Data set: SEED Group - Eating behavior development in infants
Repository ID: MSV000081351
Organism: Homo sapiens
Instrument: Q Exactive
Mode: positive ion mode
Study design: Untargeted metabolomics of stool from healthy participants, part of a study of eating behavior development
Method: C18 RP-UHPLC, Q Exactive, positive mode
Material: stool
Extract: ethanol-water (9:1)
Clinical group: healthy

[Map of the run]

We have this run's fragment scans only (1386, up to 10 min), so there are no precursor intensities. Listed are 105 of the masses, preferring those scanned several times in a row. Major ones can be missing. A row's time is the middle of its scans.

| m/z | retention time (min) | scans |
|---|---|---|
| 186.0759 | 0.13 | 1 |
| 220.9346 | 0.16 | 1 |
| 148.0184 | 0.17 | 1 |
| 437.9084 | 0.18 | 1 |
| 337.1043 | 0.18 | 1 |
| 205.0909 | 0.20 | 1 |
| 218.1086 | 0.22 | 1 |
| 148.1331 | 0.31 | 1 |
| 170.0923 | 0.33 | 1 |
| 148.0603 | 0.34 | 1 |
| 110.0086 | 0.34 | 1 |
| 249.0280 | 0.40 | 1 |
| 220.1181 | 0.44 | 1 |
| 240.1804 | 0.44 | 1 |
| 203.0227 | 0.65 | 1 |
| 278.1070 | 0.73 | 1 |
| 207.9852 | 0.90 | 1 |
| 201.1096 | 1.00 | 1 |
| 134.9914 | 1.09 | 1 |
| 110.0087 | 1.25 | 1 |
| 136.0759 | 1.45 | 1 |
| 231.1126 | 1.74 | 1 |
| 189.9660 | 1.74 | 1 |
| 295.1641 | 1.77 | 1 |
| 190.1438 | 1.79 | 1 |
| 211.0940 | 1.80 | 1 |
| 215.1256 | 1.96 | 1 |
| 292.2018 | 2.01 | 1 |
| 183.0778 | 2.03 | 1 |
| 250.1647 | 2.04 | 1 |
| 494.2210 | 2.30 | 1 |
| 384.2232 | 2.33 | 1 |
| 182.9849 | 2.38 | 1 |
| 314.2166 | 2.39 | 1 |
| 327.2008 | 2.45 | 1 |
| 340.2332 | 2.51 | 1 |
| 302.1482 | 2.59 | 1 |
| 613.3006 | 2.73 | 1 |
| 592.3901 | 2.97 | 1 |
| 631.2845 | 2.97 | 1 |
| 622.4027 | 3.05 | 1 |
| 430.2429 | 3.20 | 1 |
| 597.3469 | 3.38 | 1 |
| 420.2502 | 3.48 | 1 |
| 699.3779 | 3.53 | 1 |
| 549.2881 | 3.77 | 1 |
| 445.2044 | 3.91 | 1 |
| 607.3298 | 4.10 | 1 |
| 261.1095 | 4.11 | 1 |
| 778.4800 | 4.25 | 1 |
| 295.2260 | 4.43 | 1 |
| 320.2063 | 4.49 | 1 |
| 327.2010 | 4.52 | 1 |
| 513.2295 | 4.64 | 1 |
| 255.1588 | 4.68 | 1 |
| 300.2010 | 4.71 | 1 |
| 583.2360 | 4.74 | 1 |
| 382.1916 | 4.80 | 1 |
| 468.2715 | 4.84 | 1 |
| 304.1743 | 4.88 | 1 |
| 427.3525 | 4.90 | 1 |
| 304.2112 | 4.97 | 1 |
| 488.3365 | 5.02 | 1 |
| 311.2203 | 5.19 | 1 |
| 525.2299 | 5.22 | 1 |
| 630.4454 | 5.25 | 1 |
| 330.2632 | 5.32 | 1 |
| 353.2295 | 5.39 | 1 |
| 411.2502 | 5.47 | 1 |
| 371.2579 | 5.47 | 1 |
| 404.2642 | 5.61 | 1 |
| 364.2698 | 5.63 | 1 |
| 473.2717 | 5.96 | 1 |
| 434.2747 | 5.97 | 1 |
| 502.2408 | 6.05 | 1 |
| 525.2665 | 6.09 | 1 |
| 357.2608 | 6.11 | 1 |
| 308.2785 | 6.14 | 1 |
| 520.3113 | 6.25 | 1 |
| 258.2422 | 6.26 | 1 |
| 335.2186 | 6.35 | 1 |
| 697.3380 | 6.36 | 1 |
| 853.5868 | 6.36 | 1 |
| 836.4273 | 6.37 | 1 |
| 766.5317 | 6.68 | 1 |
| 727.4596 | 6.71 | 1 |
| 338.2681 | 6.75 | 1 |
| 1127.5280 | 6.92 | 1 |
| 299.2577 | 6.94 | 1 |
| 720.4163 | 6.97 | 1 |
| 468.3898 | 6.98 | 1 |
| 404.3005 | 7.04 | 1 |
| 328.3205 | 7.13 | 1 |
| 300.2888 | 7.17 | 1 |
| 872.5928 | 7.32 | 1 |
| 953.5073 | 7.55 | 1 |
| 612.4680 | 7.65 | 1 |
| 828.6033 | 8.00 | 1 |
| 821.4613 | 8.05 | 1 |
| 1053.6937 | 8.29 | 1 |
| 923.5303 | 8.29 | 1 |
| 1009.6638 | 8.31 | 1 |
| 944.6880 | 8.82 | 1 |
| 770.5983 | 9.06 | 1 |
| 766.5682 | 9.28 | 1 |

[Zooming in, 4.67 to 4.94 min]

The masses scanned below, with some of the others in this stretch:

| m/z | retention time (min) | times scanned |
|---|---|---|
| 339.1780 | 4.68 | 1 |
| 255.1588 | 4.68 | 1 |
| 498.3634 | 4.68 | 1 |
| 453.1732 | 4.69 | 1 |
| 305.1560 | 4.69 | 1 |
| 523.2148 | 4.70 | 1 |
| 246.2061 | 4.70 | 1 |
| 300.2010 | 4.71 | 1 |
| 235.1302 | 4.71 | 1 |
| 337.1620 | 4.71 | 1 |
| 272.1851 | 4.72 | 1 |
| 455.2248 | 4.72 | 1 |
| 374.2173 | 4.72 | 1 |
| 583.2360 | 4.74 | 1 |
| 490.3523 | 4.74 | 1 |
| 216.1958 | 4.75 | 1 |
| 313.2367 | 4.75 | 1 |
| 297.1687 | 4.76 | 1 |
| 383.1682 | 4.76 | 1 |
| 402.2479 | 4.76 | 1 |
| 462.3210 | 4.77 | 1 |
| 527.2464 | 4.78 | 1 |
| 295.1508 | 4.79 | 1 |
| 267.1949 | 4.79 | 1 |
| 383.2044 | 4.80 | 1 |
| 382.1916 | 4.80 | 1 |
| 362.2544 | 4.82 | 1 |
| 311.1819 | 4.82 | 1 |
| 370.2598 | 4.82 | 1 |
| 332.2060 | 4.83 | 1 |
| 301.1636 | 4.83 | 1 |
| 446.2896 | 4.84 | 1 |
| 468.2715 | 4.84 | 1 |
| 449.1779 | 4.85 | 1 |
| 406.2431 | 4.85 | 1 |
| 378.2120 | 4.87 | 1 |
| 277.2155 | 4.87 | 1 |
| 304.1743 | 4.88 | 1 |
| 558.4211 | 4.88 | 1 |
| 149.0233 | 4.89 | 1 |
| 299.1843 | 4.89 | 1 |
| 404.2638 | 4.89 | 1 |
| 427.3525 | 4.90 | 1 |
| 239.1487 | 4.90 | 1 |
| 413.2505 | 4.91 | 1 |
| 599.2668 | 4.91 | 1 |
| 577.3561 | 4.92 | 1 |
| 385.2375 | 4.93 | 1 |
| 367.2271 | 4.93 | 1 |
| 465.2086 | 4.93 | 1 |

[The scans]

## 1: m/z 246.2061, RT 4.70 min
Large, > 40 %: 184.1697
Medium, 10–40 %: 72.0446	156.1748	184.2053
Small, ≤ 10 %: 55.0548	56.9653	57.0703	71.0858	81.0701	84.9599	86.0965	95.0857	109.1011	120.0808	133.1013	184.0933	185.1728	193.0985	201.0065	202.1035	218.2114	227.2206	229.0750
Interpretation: C13H28NO3+; most likely C13H27NO3 as [M+H]+. No structure assigned.
Candidates for C13H27NO3 [M+H]+, with the chance of each: CCCCCCCCN(C=O)CCOCCO (in silico): 0.14 | N-[2-(2-hydroxyethoxy)ethyl]nonanamide, CCCCCCCCC(=O)NCCOCCO: 0.08 | something else: 0.78
Fragment ions: 57.0703 C4H9+ | 71.0858 C5H11+ | 72.0446 C3H6NO+ | 156.1748 C10H22N+ | 184.1697 C11H22NO+ | 184.2053 C12H26N+ | 218.2114 C12H28NO2+

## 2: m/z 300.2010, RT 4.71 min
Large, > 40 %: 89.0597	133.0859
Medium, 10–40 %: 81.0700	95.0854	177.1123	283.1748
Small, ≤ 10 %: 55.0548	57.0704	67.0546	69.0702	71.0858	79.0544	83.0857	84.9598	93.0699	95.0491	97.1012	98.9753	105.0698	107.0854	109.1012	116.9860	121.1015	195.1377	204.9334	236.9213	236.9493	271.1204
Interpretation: [M+NH4]+ of C12H26O7, probably Hexaethylene glycol, OCCOCCOCCOCCOCCOCCO. This scan alone may not settle the call.
Candidates for C12H26O7 [M+NH4]+, with the chance of each: Hexaethylene glycol, OCCOCCOCCOCCOCCOCCO: 0.77 | something else: 0.23
Fragment ions: 55.0548 C4H7+ | 57.0704 C4H9+ | 67.0546 C5H7+ | 69.0702 C5H9+ | 71.0858 C5H11+ | 79.0544 C6H7+ | 81.0700 C6H9+ | 83.0857 C6H11+ | 89.0597 C4H9O2+ (piece *CCOCCO) | 93.0699 C7H9+ | 95.0491 C6H7O+ | 95.0854 C7H11+ | 97.1012 C7H13+ | 105.0698 C8H9+ | 107.0854 C8H11+ | 109.1012 C8H13+ | 121.1015 C9H13+ | 283.1748 C12H27O7+

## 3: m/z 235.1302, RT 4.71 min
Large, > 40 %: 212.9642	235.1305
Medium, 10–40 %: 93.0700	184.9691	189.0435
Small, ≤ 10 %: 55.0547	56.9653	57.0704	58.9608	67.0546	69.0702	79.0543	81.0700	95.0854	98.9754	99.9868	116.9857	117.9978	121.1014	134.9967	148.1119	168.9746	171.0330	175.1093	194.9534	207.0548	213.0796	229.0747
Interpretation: Tentative composition C12H20NaO3+.

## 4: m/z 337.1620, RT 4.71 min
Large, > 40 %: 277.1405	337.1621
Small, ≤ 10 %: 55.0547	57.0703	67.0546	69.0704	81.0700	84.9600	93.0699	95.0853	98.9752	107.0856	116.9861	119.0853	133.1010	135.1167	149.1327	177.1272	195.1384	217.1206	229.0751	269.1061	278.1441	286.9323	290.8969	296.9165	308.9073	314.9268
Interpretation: C16H26NaO6+; most likely C16H26O6 as [M+Na]+. No structure assigned.
Fragment ions: 55.0547 C4H7+ | 67.0546 C5H7+ | 69.0704 C5H9+ | 81.0700 C6H9+ | 93.0699 C7H9+ | 95.0853 C7H11+ | 107.0856 C8H11+ | 119.0853 C9H11+ | 135.1167 C10H15+ | 149.1327 C11H17+ | 177.1272 C12H17O+ | 195.1384 C12H19O2+ | 217.1206 C12H18NaO2+ | 277.1405 C14H22NaO4+ | 337.1621 C16H26NaO6+ precursor

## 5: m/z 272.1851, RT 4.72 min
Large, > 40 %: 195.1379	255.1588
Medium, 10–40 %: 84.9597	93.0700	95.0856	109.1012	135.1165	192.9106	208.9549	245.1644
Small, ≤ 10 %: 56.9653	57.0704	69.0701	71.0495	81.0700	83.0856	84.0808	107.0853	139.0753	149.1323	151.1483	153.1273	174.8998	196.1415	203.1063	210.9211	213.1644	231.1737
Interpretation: C14H26NO4+; most likely C14H22O4 as [M+NH4]+. No structure assigned.
Fragment ions: 57.0704 C4H9+ | 69.0701 C5H9+ | 71.0495 C4H7O+ | 81.0700 C6H9+ | 83.0856 C6H11+ | 93.0700 C7H9+ | 95.0856 C7H11+ | 107.0853 C8H11+ | 109.1012 C8H13+ | 135.1165 C10H15+ | 139.0753 C8H11O2+ | 149.1323 C11H17+ | 151.1483 C11H19+ | 153.1273 C10H17O+ | 195.1379 C12H19O2+ | 255.1588 C14H23O4+

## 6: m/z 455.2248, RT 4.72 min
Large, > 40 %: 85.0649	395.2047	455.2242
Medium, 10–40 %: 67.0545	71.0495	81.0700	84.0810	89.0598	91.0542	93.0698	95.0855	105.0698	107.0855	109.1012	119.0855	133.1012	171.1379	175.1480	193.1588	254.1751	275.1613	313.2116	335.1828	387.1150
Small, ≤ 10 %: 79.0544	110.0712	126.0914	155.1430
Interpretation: Precursor loses C2H4O2 to 395.2047, C6H12O6 to 275.1613. Fragments with one fitting formula: 126.0914 C7H12NO+, 119.0855 C9H11+, 110.0712 C5H8N3+, 109.1012 C8H13+, 107.0855 C8H11+, 105.0698 C8H9+, 95.0855 C7H11+, 93.0698 C7H9+, 91.0542 C7H7+, 89.0598 C4H9O2+, 85.0649 C5H9O+, 84.0810 C5H10N+, 81.0700 C6H9+, 79.0544 C6H7+, 71.0495 C4H7O+, 67.0545 C5H7+. Possible markers: 91.0542 (benzyl or tropylium), 89.0598 (polyethylene glycol unit), 84.0810 (lysine or pipecolate immonium). Tentative formulas, best first: C19H31N6O7+, score 0.10.

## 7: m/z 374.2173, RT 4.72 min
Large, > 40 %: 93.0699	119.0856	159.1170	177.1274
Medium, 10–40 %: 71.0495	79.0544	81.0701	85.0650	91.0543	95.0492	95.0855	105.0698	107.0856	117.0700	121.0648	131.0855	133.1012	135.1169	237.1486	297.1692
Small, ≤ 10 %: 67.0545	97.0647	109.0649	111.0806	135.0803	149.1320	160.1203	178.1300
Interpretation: C18H32NO7+; most likely C18H28O7 as [M+NH4]+. No structure assigned.
Fragment ions: 67.0545 C5H7+ | 71.0495 C4H7O+ | 79.0544 C6H7+ | 81.0701 C6H9+ | 85.0650 C5H9O+ | 91.0543 C7H7+ | 93.0699 C7H9+ | 95.0492 C6H7O+ | 95.0855 C7H11+ | 97.0647 C6H9O+ | 105.0698 C8H9+ | 107.0856 C8H11+ | 109.0649 C7H9O+ | 111.0806 C7H11O+ | 117.0700 C9H9+ | 119.0856 C9H11+ | 121.0648 C8H9O+ | 131.0855 C10H11+ | 135.0803 C9H11O+ | 135.1169 C10H15+ | 149.1320 C11H17+ | 159.1170 C12H15+ | 177.1274 C12H17O+ | 237.1486 C14H21O3+ | 297.1692 C16H25O5+

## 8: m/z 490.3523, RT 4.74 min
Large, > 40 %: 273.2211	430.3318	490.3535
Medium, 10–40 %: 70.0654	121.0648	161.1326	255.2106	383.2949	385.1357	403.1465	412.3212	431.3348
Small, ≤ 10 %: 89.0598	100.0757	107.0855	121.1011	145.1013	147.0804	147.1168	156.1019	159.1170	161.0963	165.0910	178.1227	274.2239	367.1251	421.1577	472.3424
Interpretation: The ion is C29H48NO5+. Class: Steroids and steroid derivatives.
Fragment ions: 70.0654 C4H8N+ | 100.0757 C5H10NO+ | 121.0648 C8H9O+ | 121.1011 C9H13+ | 147.1168 C11H15+ | 156.1019 C8H14NO2+ | 159.1170 C12H15+ | 161.0963 C11H13O+ | 161.1326 C12H17+ | 165.0910 C10H13O2+ | 178.1227 C11H16NO+ | 255.2106 C19H27+ | 273.2211 C19H29O+ | 383.2949 C26H39O2+ | 412.3212 C27H42NO2+ | 430.3318 C27H44NO3+ | 472.3424 C29H46NO4+ | 490.3535 C29H48NO5+ precursor

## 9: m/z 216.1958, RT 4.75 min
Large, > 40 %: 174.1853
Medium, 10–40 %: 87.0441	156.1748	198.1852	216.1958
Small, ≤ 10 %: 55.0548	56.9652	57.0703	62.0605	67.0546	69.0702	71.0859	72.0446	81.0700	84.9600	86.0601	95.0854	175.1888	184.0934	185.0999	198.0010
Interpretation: The ion is C12H26NO2+. Class: Carboxylic acids and derivatives.
Fragment ions: 57.0703 C4H9+ | 72.0446 C3H6NO+ | 87.0441 C4H7O2+ | 95.0854 C7H11+ | 156.1748 C10H22N+ | 174.1853 C10H24NO+ | 198.1852 C12H24NO+ | 216.1958 C12H26NO2+ precursor

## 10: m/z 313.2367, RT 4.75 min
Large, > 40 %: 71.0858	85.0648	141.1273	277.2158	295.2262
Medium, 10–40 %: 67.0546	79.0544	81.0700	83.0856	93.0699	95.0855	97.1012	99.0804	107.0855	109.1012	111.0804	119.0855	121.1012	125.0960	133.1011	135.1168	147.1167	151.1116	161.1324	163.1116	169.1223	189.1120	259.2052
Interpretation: The ion is C18H33O4+.
Fragment ions: 67.0546 C5H7+ | 71.0858 C5H11+ | 79.0544 C6H7+ | 81.0700 C6H9+ | 83.0856 C6H11+ | 85.0648 C5H9O+ | 93.0699 C7H9+ | 95.0855 C7H11+ | 97.1012 C7H13+ | 99.0804 C6H11O+ | 107.0855 C8H11+ | 109.1012 C8H13+ | 111.0804 C7H11O+ | 119.0855 C9H11+ | 121.1012 C9H13+ | 125.0960 C8H13O+ | 135.1168 C10H15+ | 141.1273 C9H17O+ | 147.1167 C11H15+ | 151.1116 C10H15O+ | 161.1324 C12H17+ | 163.1116 C11H15O+ | 169.1223 C10H17O2+ | 189.1120 C9H17O4+ | 259.2052 C18H27O+ | 277.2158 C18H29O2+ | 295.2262 C18H31O3+

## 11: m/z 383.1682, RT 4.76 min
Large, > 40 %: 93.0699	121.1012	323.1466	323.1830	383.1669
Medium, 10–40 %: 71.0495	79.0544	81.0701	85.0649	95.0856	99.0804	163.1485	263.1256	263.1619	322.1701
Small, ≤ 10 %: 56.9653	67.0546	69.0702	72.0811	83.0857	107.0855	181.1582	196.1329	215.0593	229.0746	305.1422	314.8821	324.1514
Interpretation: C17H28NaO8+; most likely C17H28O8 as [M+Na]+. No structure assigned. Class: Carboxylic acids and derivatives.
Candidates for C17H28O8 [M+Na]+, with the chance of each: 4,6,8-triacetyloxynonan-2-yl acetate, CC(=O)OC(C)CC(CC(CC(C)OC(C)=O)OC(C)=O)OC(C)=O: 0.06 | [(2R,3R,4R,5S)-3,4,5-triacetyloxynonan-2-yl] acetate, CCCCC(OC(C)=O)C(OC(C)=O)C(OC(C)=O)C(C)OC(C)=O: 0.04 | something else: 0.90
Fragment ions: 67.0546 C5H7+ | 69.0702 C5H9+ | 71.0495 C4H7O+ | 79.0544 C6H7+ | 81.0701 C6H9+ | 83.0857 C6H11+ | 85.0649 C5H9O+ | 93.0699 C7H9+ | 95.0856 C7H11+ | 99.0804 C6H11O+ | 107.0855 C8H11+ | 121.1012 C9H13+ | 163.1485 C12H19+ | 181.1582 C12H21O+ | 263.1256 C13H20NaO4+ | 263.1619 C14H24NaO3+ | 323.1466 C15H24NaO6+ | 383.1669 C17H28NaO8+ precursor

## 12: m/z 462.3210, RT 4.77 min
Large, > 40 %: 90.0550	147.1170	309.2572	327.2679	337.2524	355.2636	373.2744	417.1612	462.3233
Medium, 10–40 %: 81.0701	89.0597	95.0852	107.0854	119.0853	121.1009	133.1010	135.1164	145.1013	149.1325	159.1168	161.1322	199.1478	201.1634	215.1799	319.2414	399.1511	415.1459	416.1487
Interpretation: The ion is C27H44NO5+. Class: Steroids and steroid derivatives.
Fragment ions: 81.0701 C6H9+ | 90.0550 C3H8NO2+ | 95.0852 C7H11+ | 107.0854 C8H11+ | 119.0853 C9H11+ | 121.1009 C9H13+ | 135.1164 C10H15+ | 145.1013 C11H13+ | 147.1170 C11H15+ | 149.1325 C11H17+ | 159.1168 C12H15+ | 161.1322 C12H17+ | 199.1478 C15H19+ | 201.1634 C15H21+ | 215.1799 C16H23+ | 309.2572 C23H33+ | 319.2414 C24H31+ | 327.2679 C23H35O+ | 337.2524 C24H33O+ | 355.2636 C24H35O2+ | 373.2744 C24H37O3+ | 462.3233 C27H44NO5+ precursor

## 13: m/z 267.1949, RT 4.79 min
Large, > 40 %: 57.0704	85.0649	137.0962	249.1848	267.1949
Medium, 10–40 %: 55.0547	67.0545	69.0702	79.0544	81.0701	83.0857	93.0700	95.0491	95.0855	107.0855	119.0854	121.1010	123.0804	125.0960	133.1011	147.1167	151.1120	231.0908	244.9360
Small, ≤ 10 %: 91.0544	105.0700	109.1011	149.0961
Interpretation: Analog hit: FA 18:2;O3 | [M+H-2H2O]+ | delta -26.0157 | -C2H2. That gives C16H27O3+. The formula is firmer than the structure.
Fragment ions: 55.0547 C4H7+ | 57.0704 C4H9+ | 67.0545 C5H7+ | 69.0702 C5H9+ | 79.0544 C6H7+ | 81.0701 C6H9+ | 83.0857 C6H11+ | 91.0544 C7H7+ | 93.0700 C7H9+ | 95.0491 C6H7O+ | 95.0855 C7H11+ | 105.0700 C8H9+ | 107.0855 C8H11+ | 109.1011 C8H13+ | 119.0854 C9H11+ | 121.1010 C9H13+ | 123.0804 C8H11O+ | 125.0960 C8H13O+ | 137.0962 C9H13O+ | 147.1167 C11H15+ | 149.0961 C10H13O+ | 151.1120 C10H15O+ | 249.1848 C16H25O2+ | 267.1949 C16H27O3+ precursor

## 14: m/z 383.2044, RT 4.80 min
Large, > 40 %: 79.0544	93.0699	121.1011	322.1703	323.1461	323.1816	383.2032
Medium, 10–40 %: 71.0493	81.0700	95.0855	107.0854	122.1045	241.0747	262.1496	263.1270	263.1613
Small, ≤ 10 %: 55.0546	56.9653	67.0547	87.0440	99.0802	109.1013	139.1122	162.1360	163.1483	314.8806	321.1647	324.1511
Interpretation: C18H32NaO7+; most likely C18H32O7 as [M+Na]+. No structure assigned.
Fragment ions: 55.0546 C4H7+ | 67.0547 C5H7+ | 71.0493 C4H7O+ | 79.0544 C6H7+ | 81.0700 C6H9+ | 87.0440 C4H7O2+ | 93.0699 C7H9+ | 95.0855 C7H11+ | 99.0802 C6H11O+ | 107.0854 C8H11+ | 109.1013 C8H13+ | 121.1011 C9H13+ | 139.1122 C9H15O+ | 163.1483 C12H19+ | 263.1270 C15H19O4+ | 263.1613 C14H24NaO3+ | 323.1461 C15H24NaO6+ | 323.1816 C16H28NaO5+ | 383.2032 C18H32NaO7+ precursor

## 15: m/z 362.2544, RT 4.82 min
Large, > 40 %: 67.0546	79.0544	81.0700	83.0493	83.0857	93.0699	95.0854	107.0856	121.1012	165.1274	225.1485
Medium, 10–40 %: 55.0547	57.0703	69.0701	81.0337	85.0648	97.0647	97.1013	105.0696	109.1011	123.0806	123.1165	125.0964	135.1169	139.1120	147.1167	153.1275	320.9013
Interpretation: C18H36NO6+; most likely C18H32O6 as [M+NH4]+. No structure assigned. Class: Fatty Acyls.
Fragment ions: 55.0547 C4H7+ | 57.0703 C4H9+ | 67.0546 C5H7+ | 69.0701 C5H9+ | 79.0544 C6H7+ | 81.0337 C5H5O+ | 81.0700 C6H9+ | 83.0493 C5H7O+ | 83.0857 C6H11+ | 85.0648 C5H9O+ | 93.0699 C7H9+ | 95.0854 C7H11+ | 97.0647 C6H9O+ | 97.1013 C7H13+ | 105.0696 C8H9+ | 107.0856 C8H11+ | 109.1011 C8H13+ | 121.1012 C9H13+ | 123.0806 C8H11O+ | 123.1165 C9H15+ | 125.0964 C8H13O+ | 135.1169 C10H15+ | 139.1120 C9H15O+ | 147.1167 C11H15+ | 153.1275 C10H17O+ | 165.1274 C11H17O+

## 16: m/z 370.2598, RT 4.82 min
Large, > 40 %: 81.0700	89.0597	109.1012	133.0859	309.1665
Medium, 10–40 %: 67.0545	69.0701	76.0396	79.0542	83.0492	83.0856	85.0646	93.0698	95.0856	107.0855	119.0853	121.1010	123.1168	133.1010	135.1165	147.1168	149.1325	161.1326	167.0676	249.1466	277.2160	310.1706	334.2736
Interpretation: Tentative composition C20H36NO5+.
Fragment ions: 67.0545 C5H7+ | 69.0701 C5H9+ | 76.0396 C2H6NO2+ | 79.0542 C6H7+ | 81.0700 C6H9+ | 83.0492 C5H7O+ | 83.0856 C6H11+ | 85.0646 C5H9O+ | 93.0698 C7H9+ | 95.0856 C7H11+ | 107.0855 C8H11+ | 109.1012 C8H13+ | 119.0853 C9H11+ | 121.1010 C9H13+ | 123.1168 C9H15+ | 135.1165 C10H15+ | 147.1168 C11H15+ | 149.1325 C11H17+ | 161.1326 C12H17+ | 277.2160 C18H29O2+

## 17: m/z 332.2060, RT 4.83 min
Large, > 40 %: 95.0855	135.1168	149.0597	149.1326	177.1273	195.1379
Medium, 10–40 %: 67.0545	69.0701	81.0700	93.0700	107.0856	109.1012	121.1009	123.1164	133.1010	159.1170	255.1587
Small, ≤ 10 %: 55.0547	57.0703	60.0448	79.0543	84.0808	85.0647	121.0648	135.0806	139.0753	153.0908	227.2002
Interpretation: C16H30NO6+; most likely C16H26O6 as [M+NH4]+. No structure assigned.
Fragment ions: 55.0547 C4H7+ | 57.0703 C4H9+ | 67.0545 C5H7+ | 69.0701 C5H9+ | 79.0543 C6H7+ | 81.0700 C6H9+ | 85.0647 C5H9O+ | 93.0700 C7H9+ | 95.0855 C7H11+ | 107.0856 C8H11+ | 109.1012 C8H13+ | 121.0648 C8H9O+ | 121.1009 C9H13+ | 123.1164 C9H15+ | 135.0806 C9H11O+ | 135.1168 C10H15+ | 139.0753 C8H11O2+ | 149.0597 C9H9O2+ | 149.1326 C11H17+ | 153.0908 C9H13O2+ | 159.1170 C12H15+ | 177.1273 C12H17O+ | 195.1379 C12H19O2+ | 227.2002 C14H27O2+ | 255.1587 C14H23O4+

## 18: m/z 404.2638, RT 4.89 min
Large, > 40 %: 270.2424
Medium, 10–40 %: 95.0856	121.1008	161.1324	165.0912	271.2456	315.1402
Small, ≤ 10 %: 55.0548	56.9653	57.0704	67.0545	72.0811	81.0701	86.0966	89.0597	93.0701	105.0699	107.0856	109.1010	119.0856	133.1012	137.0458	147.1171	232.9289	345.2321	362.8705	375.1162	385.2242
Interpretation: Tentative composition C20H38NO7+. This scan alone may not settle the call.
Fragment ions: 67.0545 C5H7+ | 81.0701 C6H9+ | 93.0701 C7H9+ | 95.0856 C7H11+ | 105.0699 C8H9+ | 107.0856 C8H11+ | 109.1010 C8H13+ | 121.1008 C9H13+ | 161.1324 C12H17+ | 165.0912 C10H13O2+ | 270.2424 C16H32NO2+

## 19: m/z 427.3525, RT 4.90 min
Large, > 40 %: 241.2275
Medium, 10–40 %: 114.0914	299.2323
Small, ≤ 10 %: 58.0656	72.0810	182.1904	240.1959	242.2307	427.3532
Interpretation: Tentative composition C24H47N2O4+. Another ion of the same compound would help confirm this.
Fragment ions: 58.0656 C3H8N+ | 114.0914 C6H12NO+ | 182.1904 C12H24N+ | 241.2275 C14H29N2O+ | 299.2323 C16H31N2O3+ | 427.3532 C24H47N2O4+ precursor

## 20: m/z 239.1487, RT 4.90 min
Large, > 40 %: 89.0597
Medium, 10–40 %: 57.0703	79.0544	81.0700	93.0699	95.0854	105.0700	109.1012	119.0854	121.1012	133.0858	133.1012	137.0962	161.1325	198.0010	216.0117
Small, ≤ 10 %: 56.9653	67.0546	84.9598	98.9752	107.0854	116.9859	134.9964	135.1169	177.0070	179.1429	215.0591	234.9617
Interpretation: [M+H]+ of C10H22O6; a weak lead is pentaethylene glycol, OCCOCCOCCOCCOCCO or something close to it.
Candidates for C10H22O6 [M+H]+, with the chance of each: pentaethylene glycol, OCCOCCOCCOCCOCCO: 0.43 | 4-[2-[2-(2-hydroxyethoxy)ethoxy]ethoxy]butane-1,3-diol, OCCOCCOCCOCC(O)CCO: 0.04 | 1,2,5,6-tetramethoxyhexane-3,4-diol, COCC(OC)C(O)C(O)C(COC)OC: 0.03 | something else: 0.50
Fragment ions: 57.0703 C4H9+ | 67.0546 C5H7+ | 79.0544 C6H7+ | 81.0700 C6H9+ | 89.0597 C4H9O2+ | 93.0699 C7H9+ | 95.0854 C7H11+ | 105.0700 C8H9+ | 107.0854 C8H11+ | 109.1012 C8H13+ | 119.0854 C9H11+ | 121.1012 C9H13+ | 137.0962 C9H13O+

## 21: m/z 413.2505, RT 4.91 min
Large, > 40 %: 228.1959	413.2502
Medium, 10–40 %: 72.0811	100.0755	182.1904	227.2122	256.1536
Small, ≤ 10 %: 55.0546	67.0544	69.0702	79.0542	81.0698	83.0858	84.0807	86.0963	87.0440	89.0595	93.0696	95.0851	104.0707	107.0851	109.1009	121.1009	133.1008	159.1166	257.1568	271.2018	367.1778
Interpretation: Tentative composition C20H38NaO7+. Another ion of the same compound would help confirm this. Much of the strong signal is not assigned to this ion.

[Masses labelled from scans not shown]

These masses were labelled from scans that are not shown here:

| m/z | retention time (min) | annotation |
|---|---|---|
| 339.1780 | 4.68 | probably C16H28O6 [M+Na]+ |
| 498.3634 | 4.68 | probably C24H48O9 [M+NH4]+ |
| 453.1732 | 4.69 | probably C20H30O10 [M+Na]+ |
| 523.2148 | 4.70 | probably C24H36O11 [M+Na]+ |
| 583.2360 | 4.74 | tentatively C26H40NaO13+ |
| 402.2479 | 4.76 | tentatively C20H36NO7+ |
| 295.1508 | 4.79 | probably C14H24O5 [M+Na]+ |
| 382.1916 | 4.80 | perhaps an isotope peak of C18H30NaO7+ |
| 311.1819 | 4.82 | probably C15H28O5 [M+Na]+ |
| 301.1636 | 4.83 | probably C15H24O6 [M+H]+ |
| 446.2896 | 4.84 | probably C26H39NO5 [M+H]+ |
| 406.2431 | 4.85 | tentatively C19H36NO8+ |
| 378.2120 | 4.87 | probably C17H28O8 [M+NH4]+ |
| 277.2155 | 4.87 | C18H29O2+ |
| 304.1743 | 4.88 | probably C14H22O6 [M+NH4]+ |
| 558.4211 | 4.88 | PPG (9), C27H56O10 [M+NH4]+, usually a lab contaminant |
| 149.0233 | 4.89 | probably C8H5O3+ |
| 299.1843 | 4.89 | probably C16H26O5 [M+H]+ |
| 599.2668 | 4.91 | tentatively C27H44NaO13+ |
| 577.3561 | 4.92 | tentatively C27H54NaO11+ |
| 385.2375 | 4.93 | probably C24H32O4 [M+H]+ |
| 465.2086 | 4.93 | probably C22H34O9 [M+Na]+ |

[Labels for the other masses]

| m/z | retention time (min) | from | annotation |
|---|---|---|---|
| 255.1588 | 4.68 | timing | probably [M+H]+ of the molecule that gives 272.1851 (C14H22O4) |
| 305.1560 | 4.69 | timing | probably [M+Na]+ of the molecule that gives 300.2010 (likely Hexaethylene glycol), usually a lab contaminant |
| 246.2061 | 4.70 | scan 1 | probably C13H27NO3 [M+H]+ |
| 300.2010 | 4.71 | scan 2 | likely Hexaethylene glycol, C12H26O7 [M+NH4]+, usually a lab contaminant |
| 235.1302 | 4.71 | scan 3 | tentatively C12H20NaO3+ |
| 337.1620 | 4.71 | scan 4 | probably C16H26O6 [M+Na]+ |
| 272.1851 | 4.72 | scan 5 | probably C14H22O4 [M+NH4]+ |
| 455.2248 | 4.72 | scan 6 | not assigned |
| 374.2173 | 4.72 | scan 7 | probably C18H28O7 [M+NH4]+ |
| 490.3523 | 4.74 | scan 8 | C29H48NO5+ |
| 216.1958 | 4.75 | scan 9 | C12H26NO2+ |
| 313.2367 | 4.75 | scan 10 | C18H33O4+ |
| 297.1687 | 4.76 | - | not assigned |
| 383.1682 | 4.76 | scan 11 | probably C17H28O8 [M+Na]+ |
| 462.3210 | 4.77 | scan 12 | C27H44NO5+ |
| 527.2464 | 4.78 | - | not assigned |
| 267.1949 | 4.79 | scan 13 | C16H27O3+ |
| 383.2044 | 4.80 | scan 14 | probably C18H32O7 [M+Na]+ |
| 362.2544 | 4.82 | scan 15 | probably C18H32O6 [M+NH4]+ |
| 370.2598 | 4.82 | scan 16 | tentatively C20H36NO5+ |
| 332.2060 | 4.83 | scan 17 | probably C16H26O6 [M+NH4]+ |
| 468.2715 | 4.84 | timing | probably [M+Na]+ of the molecule that gives 446.2896 (C26H39NO5) |
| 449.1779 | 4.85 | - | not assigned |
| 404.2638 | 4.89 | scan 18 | tentatively C20H38NO7+ |
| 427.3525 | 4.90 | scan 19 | tentatively C24H47N2O4+ |
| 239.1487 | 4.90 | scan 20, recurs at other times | tentatively pentaethylene glycol or an isomer, C10H22O6 [M+H]+, usually a lab contaminant (perhaps background, or a peak's tail) |
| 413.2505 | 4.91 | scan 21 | tentatively C20H38NaO7+ (the spectrum may be mixed) |
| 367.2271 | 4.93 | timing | probably [M+H-H2O]+ of the molecule that gives 385.2375 (C24H32O4) |

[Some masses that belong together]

- At 4.71 min, 2 masses probably come from one molecule, likely Hexaethylene glycol (C12H26O7), usually a lab contaminant: 300.2010 [M+NH4]+ and 305.1560 [M+Na]+.
- At 4.72 min, 2 masses probably come from one molecule, C14H22O4: 272.1851 [M+NH4]+ and 255.1588 [M+H]+.
- At 4.84 min, 2 masses probably come from one molecule, C26H39NO5: 446.2896 [M+H]+ and 468.2715 [M+Na]+.
- At 4.93 min, 2 masses probably come from one molecule, C24H32O4: 385.2375 [M+H]+ and 367.2271 [M+H-H2O]+.